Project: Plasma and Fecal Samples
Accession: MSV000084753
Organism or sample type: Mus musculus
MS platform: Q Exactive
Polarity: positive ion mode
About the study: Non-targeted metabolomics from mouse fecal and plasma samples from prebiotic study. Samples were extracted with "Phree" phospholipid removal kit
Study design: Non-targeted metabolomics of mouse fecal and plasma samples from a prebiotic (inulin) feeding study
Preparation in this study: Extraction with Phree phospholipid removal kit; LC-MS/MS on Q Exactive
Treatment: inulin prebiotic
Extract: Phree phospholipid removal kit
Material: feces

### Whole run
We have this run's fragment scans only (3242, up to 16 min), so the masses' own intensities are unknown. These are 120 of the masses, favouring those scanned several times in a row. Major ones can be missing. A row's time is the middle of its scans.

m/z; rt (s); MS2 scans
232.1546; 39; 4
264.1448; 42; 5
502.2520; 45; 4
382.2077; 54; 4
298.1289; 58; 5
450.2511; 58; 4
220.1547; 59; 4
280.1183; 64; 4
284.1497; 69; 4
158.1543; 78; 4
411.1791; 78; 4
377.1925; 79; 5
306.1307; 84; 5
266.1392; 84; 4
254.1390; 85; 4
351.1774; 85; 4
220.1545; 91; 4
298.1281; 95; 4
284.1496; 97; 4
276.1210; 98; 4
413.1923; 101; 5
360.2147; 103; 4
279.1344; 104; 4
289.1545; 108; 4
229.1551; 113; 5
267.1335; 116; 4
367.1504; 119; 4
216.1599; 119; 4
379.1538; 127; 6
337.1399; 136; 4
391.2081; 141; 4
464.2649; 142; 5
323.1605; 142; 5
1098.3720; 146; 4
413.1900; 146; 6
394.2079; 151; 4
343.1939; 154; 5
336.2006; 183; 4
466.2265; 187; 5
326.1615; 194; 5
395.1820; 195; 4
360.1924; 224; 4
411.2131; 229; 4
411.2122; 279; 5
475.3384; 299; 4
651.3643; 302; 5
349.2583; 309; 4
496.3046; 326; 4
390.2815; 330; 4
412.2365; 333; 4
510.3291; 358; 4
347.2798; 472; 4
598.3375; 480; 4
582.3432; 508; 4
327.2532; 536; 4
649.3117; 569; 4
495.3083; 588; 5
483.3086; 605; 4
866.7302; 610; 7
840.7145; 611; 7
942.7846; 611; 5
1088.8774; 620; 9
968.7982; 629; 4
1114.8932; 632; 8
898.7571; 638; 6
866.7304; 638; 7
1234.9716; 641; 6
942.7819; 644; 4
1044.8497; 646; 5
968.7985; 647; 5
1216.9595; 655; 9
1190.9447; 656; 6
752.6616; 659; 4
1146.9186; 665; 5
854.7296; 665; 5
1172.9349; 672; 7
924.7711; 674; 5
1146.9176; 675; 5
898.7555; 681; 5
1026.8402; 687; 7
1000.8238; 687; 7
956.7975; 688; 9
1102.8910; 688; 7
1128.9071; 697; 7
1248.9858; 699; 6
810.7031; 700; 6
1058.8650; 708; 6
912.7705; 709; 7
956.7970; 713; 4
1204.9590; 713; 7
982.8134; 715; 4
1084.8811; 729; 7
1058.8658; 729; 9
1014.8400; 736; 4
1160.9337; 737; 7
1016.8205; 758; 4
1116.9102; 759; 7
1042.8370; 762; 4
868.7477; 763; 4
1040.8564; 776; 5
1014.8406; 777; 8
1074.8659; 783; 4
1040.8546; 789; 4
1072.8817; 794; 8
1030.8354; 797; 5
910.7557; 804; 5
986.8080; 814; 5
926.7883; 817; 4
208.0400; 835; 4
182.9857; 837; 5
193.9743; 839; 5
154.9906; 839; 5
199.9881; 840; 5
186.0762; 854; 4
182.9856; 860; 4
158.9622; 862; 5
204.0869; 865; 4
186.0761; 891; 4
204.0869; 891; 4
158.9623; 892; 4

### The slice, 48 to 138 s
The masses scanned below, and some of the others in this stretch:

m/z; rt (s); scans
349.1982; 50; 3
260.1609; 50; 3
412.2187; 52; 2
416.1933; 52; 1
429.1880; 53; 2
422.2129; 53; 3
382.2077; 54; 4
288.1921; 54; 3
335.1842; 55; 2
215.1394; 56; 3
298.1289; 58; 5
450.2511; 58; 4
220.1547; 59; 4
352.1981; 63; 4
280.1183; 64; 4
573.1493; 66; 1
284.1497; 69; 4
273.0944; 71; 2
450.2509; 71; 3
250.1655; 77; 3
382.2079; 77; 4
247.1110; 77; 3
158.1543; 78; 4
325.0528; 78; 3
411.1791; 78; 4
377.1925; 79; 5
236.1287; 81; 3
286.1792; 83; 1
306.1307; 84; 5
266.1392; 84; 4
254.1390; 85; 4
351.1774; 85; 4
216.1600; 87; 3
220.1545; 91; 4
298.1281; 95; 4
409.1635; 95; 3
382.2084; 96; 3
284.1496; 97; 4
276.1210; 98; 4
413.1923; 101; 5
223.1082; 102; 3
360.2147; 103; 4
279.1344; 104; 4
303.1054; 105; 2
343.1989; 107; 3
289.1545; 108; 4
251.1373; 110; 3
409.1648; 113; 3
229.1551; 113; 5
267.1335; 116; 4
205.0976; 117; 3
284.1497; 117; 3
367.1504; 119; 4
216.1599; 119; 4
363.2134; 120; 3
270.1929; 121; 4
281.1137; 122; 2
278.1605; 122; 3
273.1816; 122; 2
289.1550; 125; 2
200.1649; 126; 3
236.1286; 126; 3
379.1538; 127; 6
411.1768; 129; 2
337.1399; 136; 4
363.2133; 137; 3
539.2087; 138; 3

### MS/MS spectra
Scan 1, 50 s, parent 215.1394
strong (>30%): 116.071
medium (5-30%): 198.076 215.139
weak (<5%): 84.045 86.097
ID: C10H19N2O3+; most likely C10H18N2O3 as [M+H]+. No structure assigned. (p = 0.88).
Ranked candidates for C10H18N2O3 [M+H]+: Valylproline, CC(C)C(N)C(=O)N1CCCC1C(=O)O: 0.37 | something else: 0.63

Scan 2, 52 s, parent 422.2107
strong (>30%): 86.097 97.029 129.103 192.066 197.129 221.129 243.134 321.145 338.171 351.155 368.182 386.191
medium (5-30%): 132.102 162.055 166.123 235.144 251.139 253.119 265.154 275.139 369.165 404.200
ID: Precursor loses H2O to 404.200, 2 H2O to 386.191. Fragments with one fitting formula: 132.102 C6H14NO2+, 129.103 C6H13N2O+, 97.029 C5H5O2+, 86.097 C5H12N+. Formula: undetermined. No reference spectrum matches.

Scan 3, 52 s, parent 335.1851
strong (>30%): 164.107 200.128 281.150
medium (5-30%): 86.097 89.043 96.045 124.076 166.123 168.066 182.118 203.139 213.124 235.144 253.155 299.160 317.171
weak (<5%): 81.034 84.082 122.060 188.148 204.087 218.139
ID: Fragments with one fitting formula: 166.123 C10H16NO+, 164.107 C10H14NO+, 124.076 C7H10NO+, 96.045 C5H6NO+, 86.097 C5H12N+. Formula: undetermined. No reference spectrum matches.

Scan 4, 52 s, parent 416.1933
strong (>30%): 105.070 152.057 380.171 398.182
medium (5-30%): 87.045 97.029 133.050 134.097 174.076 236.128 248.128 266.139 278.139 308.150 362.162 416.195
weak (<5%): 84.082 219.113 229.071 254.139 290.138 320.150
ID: Precursor loses 3 H2O to 362.162. Fragments with one fitting formula: 134.097 C9H12N+, 133.050 C5H9O4+, 105.070 C8H9+, 97.029 C5H5O2+, 87.045 C4H7O2+. Formula: undetermined. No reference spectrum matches.

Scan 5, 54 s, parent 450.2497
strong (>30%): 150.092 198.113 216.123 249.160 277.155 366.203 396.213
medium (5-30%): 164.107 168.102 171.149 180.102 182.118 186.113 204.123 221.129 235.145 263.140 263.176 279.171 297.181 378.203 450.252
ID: Fragments with one fitting formula: 150.092 C9H12NO+. Formula: undetermined. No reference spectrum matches.

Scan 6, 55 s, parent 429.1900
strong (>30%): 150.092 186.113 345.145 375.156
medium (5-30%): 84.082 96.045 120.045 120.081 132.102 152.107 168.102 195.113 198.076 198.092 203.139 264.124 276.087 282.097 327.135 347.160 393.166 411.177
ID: Fragments with one fitting formula: 152.107 C9H14NO+, 150.092 C9H12NO+, 132.102 C6H14NO2+, 120.081 C8H10N+, 96.045 C5H6NO+. Formula: undetermined. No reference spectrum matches.

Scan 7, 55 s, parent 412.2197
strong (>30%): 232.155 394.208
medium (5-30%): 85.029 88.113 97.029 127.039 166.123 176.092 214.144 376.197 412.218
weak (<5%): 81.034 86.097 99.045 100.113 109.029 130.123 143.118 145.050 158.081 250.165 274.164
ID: Precursor loses C12H20O10 to 88.113. Assigned product ions: 394.208 C17H32NO9+, 376.197 C17H30NO8+, 232.155 C11H22NO4+, 214.144 C11H20NO3+. Ion formula probably C17H34NO10+. (p = 0.56)

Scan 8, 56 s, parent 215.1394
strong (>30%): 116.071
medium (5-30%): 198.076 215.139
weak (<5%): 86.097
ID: C10H19N2O3+; most likely C10H18N2O3 as [M+H]+. No structure assigned. (p = 0.85)

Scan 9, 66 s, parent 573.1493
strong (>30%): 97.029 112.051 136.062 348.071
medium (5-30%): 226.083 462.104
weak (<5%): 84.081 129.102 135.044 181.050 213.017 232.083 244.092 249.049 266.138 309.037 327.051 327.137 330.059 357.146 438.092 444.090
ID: Peaks explained: 136.062 C5H6N5+, 112.051 C4H6N3O+. Tentatively Nc1ccn(C2OC(CO)C(O)C2OP(=O)(O)OCC2OC(n3cnc4c(N)ncnc43)C(O)C2O)c(=O)n1 or a related isomer (C19H25N8O11P, [M+H]+). (p = 0.53) Class: Pyrimidine nucleotides.

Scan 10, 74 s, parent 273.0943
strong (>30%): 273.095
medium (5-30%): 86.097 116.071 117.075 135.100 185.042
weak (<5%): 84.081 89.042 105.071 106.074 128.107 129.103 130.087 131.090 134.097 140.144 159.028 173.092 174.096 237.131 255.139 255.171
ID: Fragments with one fitting formula: 130.087 C6H12NO2+, 116.071 C5H10NO2+, 105.071 C8H9+. Formula: undetermined. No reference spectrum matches.

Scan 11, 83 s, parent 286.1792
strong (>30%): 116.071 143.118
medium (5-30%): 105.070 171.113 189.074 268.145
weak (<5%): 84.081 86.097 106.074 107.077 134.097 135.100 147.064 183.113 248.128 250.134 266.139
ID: Fragments with one fitting formula: 116.071 C5H10NO2+, 105.070 C8H9+. Formula: undetermined. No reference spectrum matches.

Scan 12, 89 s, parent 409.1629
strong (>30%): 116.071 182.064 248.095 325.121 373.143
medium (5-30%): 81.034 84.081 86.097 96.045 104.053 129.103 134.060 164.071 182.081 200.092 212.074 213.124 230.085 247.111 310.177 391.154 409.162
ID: Precursor loses H2O to 391.154, 2 H2O to 373.143, C6H10O5 to 247.111. Fragments with one fitting formula: 129.103 C6H13N2O+, 116.071 C5H10NO2+, 96.045 C5H6NO+, 84.081 C5H10N+, 81.034 C5H5O+. Formula candidates: C16H29N2O8S+, score 0.18. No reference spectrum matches.

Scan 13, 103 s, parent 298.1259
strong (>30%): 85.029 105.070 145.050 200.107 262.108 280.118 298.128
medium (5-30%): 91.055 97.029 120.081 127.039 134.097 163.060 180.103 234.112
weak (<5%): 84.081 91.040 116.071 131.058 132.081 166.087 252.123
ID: Fragment formulas: 280.118 C14H18NO5+, 262.108 C14H16NO4+, 105.070 C8H9+. C14H20NO6+; most likely C14H19NO6 as [M+H]+. No structure assigned. (p = 0.71)

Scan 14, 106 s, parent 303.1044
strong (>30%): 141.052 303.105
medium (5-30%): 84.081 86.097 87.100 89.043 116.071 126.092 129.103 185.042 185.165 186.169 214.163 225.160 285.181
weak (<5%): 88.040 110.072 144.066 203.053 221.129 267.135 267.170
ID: Precursor loses C6H10O5 to 141.052. Fragments with one fitting formula: 110.072 C5H8N3+, 88.040 C3H6NO2+, 86.097 C5H12N+, 84.081 C5H10N+. Formula: undetermined. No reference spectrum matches.

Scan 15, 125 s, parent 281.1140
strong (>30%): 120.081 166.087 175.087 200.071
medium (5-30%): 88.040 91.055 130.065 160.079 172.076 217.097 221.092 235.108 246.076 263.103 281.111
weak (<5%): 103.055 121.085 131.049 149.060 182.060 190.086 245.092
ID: Fragments: 235.108 C12H15N2O3+, 200.071 C12H10NO2+, 175.087 C10H11N2O+, 166.087 C9H12NO2+, 120.081 C8H10N+, 88.040 C3H6NO2+. Asp-Phe, C13H16N2O5, [M+H]+, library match (level 2). SMILES c1cccc(CC(NC(=O)C(N)CC(=O)O)C(=O)O)c1

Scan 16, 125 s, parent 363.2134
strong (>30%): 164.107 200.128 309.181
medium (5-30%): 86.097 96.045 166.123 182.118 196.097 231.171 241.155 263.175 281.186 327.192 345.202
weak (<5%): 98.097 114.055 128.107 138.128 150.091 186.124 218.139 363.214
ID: Assigned ions: 309.181 C16H25N2O4+, 200.128 C10H18NO3+, 164.107 C10H14NO+. C16H31N2O7+; most likely C16H30N2O7 as [M+H]+. No structure assigned. (p = 0.96)

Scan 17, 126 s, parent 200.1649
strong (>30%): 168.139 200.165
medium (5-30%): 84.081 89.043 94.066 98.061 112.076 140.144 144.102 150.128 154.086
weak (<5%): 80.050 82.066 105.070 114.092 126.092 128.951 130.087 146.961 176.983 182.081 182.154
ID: The ion is C11H22NO2+. (p = 0.99)

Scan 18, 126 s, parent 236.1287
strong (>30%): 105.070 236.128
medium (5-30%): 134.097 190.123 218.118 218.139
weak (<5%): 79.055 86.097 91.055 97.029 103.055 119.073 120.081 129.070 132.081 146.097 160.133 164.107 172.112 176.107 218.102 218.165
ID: Assigned product ions: 190.123 C12H16NO+, 105.070 C8H9+. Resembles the [M+H]+ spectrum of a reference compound (CC(O)C(NCCc1ccccc1)C(=O)O, m/z 224.1281); the precursor differs by +C. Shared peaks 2, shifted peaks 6. So [M+H]+ of C13H17NO3. The formula is firmer than the structure.

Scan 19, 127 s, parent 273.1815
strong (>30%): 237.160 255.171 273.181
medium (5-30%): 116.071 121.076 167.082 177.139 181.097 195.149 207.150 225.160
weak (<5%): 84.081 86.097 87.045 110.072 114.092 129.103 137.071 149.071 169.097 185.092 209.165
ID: Ion formula probably C13H25N2O4+. (p = 0.75)

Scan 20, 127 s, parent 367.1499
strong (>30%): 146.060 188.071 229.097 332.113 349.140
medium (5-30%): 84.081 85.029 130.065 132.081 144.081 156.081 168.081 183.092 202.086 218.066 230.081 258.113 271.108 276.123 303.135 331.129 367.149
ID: Assigned product ions: 332.113 C17H18NO6+, 229.097 C13H13N2O2+, 188.071 C11H10NO2+, 146.060 C9H8NO+. C17H22N2O7, [M+H]+: 1-beta-D-Glucopyranosyl-L-tryptophan or an isomer (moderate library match). NC(Cc1cn(C2OC(CO)C(O)C(O)C2O)c2ccccc12)C(=O)O

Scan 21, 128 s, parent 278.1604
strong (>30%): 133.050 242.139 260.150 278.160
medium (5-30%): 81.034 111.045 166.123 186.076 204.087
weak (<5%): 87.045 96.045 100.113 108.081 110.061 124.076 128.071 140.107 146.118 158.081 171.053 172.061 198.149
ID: Precursor loses H2O to 260.150, 2 H2O to 242.139. Ion formula probably C12H24NO6+. (p = 0.83)

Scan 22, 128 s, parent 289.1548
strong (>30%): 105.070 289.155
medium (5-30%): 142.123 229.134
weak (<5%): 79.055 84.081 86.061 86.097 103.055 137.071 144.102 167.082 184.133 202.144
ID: Assigned product ions: 229.134 C14H17N2O+, 142.123 C8H16NO+, 105.070 C8H9+. C16H21N2O3+ fits the precursor's mass; [M+H]+ of C16H20N2O3. Structure not assigned.

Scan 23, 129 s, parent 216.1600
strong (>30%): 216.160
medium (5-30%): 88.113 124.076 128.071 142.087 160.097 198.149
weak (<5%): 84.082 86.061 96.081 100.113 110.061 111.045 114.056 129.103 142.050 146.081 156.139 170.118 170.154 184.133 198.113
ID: Assigned product ions: 198.149 C11H20NO2+, 142.087 C7H12NO2+, 128.071 C6H10NO2+, 88.113 C5H14N+. C11H22NO3+; most likely C11H21NO3 as [M+H]+. No structure assigned. (p = 0.75)

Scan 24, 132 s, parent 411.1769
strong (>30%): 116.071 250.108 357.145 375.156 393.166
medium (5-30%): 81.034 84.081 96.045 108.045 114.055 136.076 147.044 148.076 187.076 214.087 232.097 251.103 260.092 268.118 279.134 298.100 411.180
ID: Peaks explained: 375.156 C19H23N2O6+, 357.145 C19H21N2O5+, 250.108 C13H16NO4+. Ion formula probably C19H27N2O8+. (p = 0.58).
Ranked candidates for C19H26N2O8 [M+H]+: O=C(O)C1CCCN1C(=O)C(Cc1ccc(O)cc1)NCC1(O)OCC(O)C1O (in silico): 0.15 | something else: 0.85

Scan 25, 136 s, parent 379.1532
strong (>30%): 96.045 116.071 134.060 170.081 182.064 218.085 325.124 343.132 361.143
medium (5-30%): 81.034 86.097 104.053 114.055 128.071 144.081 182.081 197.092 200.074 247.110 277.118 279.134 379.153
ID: Precursor loses H2O to 361.143, 2 H2O to 343.132, C5H8O4 to 247.110. Formula candidates: C15H27N2O7S+, score 0.79. Top candidate: [M+H]+ of C15H26N2O7S. Assuming C15H27N2O7S+: peaks explained: 361.143 C15H25N2O6S+, 343.132 C15H23N2O5S+, 218.085 C9H16NO3S+, 182.064 C9H12NOS+. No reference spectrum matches.

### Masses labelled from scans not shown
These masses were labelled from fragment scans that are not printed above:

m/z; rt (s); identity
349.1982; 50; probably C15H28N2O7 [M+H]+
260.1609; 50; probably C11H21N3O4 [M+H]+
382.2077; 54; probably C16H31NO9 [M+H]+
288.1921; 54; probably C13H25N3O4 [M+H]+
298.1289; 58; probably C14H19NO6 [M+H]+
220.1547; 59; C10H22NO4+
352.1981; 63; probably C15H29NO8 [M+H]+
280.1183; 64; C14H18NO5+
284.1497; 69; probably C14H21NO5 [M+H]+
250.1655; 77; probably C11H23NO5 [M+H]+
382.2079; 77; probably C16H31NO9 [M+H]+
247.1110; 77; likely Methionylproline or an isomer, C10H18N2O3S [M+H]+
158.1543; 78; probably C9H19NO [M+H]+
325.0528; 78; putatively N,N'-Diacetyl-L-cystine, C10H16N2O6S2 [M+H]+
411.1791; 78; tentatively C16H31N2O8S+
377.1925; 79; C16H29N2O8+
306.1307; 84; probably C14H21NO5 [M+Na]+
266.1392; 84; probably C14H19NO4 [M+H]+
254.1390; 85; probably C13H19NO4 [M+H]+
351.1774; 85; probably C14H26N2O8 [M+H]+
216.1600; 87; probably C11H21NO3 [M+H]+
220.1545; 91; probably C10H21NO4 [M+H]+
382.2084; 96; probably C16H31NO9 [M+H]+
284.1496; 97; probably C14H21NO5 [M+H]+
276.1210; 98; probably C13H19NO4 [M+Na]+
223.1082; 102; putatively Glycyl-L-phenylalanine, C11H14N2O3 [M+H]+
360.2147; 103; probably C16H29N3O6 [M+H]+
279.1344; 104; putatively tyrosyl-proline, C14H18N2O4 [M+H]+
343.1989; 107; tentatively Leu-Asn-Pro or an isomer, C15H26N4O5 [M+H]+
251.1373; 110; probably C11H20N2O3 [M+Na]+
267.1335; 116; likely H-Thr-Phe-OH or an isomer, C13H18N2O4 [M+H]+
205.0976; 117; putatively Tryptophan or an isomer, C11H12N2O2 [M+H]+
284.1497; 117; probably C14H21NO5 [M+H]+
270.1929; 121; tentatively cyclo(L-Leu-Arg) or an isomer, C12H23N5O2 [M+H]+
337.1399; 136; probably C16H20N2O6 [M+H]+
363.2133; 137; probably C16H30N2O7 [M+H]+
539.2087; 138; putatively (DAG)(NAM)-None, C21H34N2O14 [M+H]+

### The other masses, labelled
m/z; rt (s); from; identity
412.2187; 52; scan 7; tentatively C17H34NO10+
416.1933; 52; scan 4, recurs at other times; not assigned (perhaps background, or a peak's tail)
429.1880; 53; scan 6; not assigned
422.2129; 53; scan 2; not assigned
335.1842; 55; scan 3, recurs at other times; not assigned (perhaps background, or a peak's tail)
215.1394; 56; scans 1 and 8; probably C10H18N2O3 [M+H]+
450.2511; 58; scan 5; not assigned
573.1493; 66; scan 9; tentatively Nc1ccn(C2OC(CO)C(O)C2OP(=O)(O)OCC2OC(n3cnc4c(N)ncnc43)C(O)C2O)c(=O)n1 or an isomer, C19H25N8O11P [M+H]+
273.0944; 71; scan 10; not assigned
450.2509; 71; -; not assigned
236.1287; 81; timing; probably [M+H-H2O]+ of the molecule that gives 254.1390 (C13H19NO4)
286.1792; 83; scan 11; not assigned
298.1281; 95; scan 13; probably C14H19NO6 [M+H]+
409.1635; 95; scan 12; not assigned
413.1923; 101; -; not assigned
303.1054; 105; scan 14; not assigned
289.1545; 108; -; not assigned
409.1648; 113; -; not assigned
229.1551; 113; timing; probably [M+H]+ of the molecule that gives 251.1373 (C11H20N2O3)
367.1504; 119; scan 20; tentatively 1-beta-D-Glucopyranosyl-L-tryptophan or an isomer, C17H22N2O7 [M+H]+
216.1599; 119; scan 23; probably C11H21NO3 [M+H]+
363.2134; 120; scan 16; probably C16H30N2O7 [M+H]+
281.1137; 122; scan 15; putatively Asp-Phe, C13H16N2O5 [M+H]+
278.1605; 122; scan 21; tentatively C12H24NO6+
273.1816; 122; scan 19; tentatively C13H25N2O4+
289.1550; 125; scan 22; probably C16H20N2O3 [M+H]+
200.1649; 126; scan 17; C11H22NO2+
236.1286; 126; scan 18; probably C13H17NO3 [M+H]+
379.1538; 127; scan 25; not assigned
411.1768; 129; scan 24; tentatively C19H27N2O8+

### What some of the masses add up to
- At 85 s, 2 masses probably come from one molecule, C13H19NO4: 254.1390 [M+H]+ and 236.1287 [M+H-H2O]+.
- At 110 s, 2 masses probably come from one molecule, C11H20N2O3: 251.1373 [M+Na]+ and 229.1551 [M+H]+.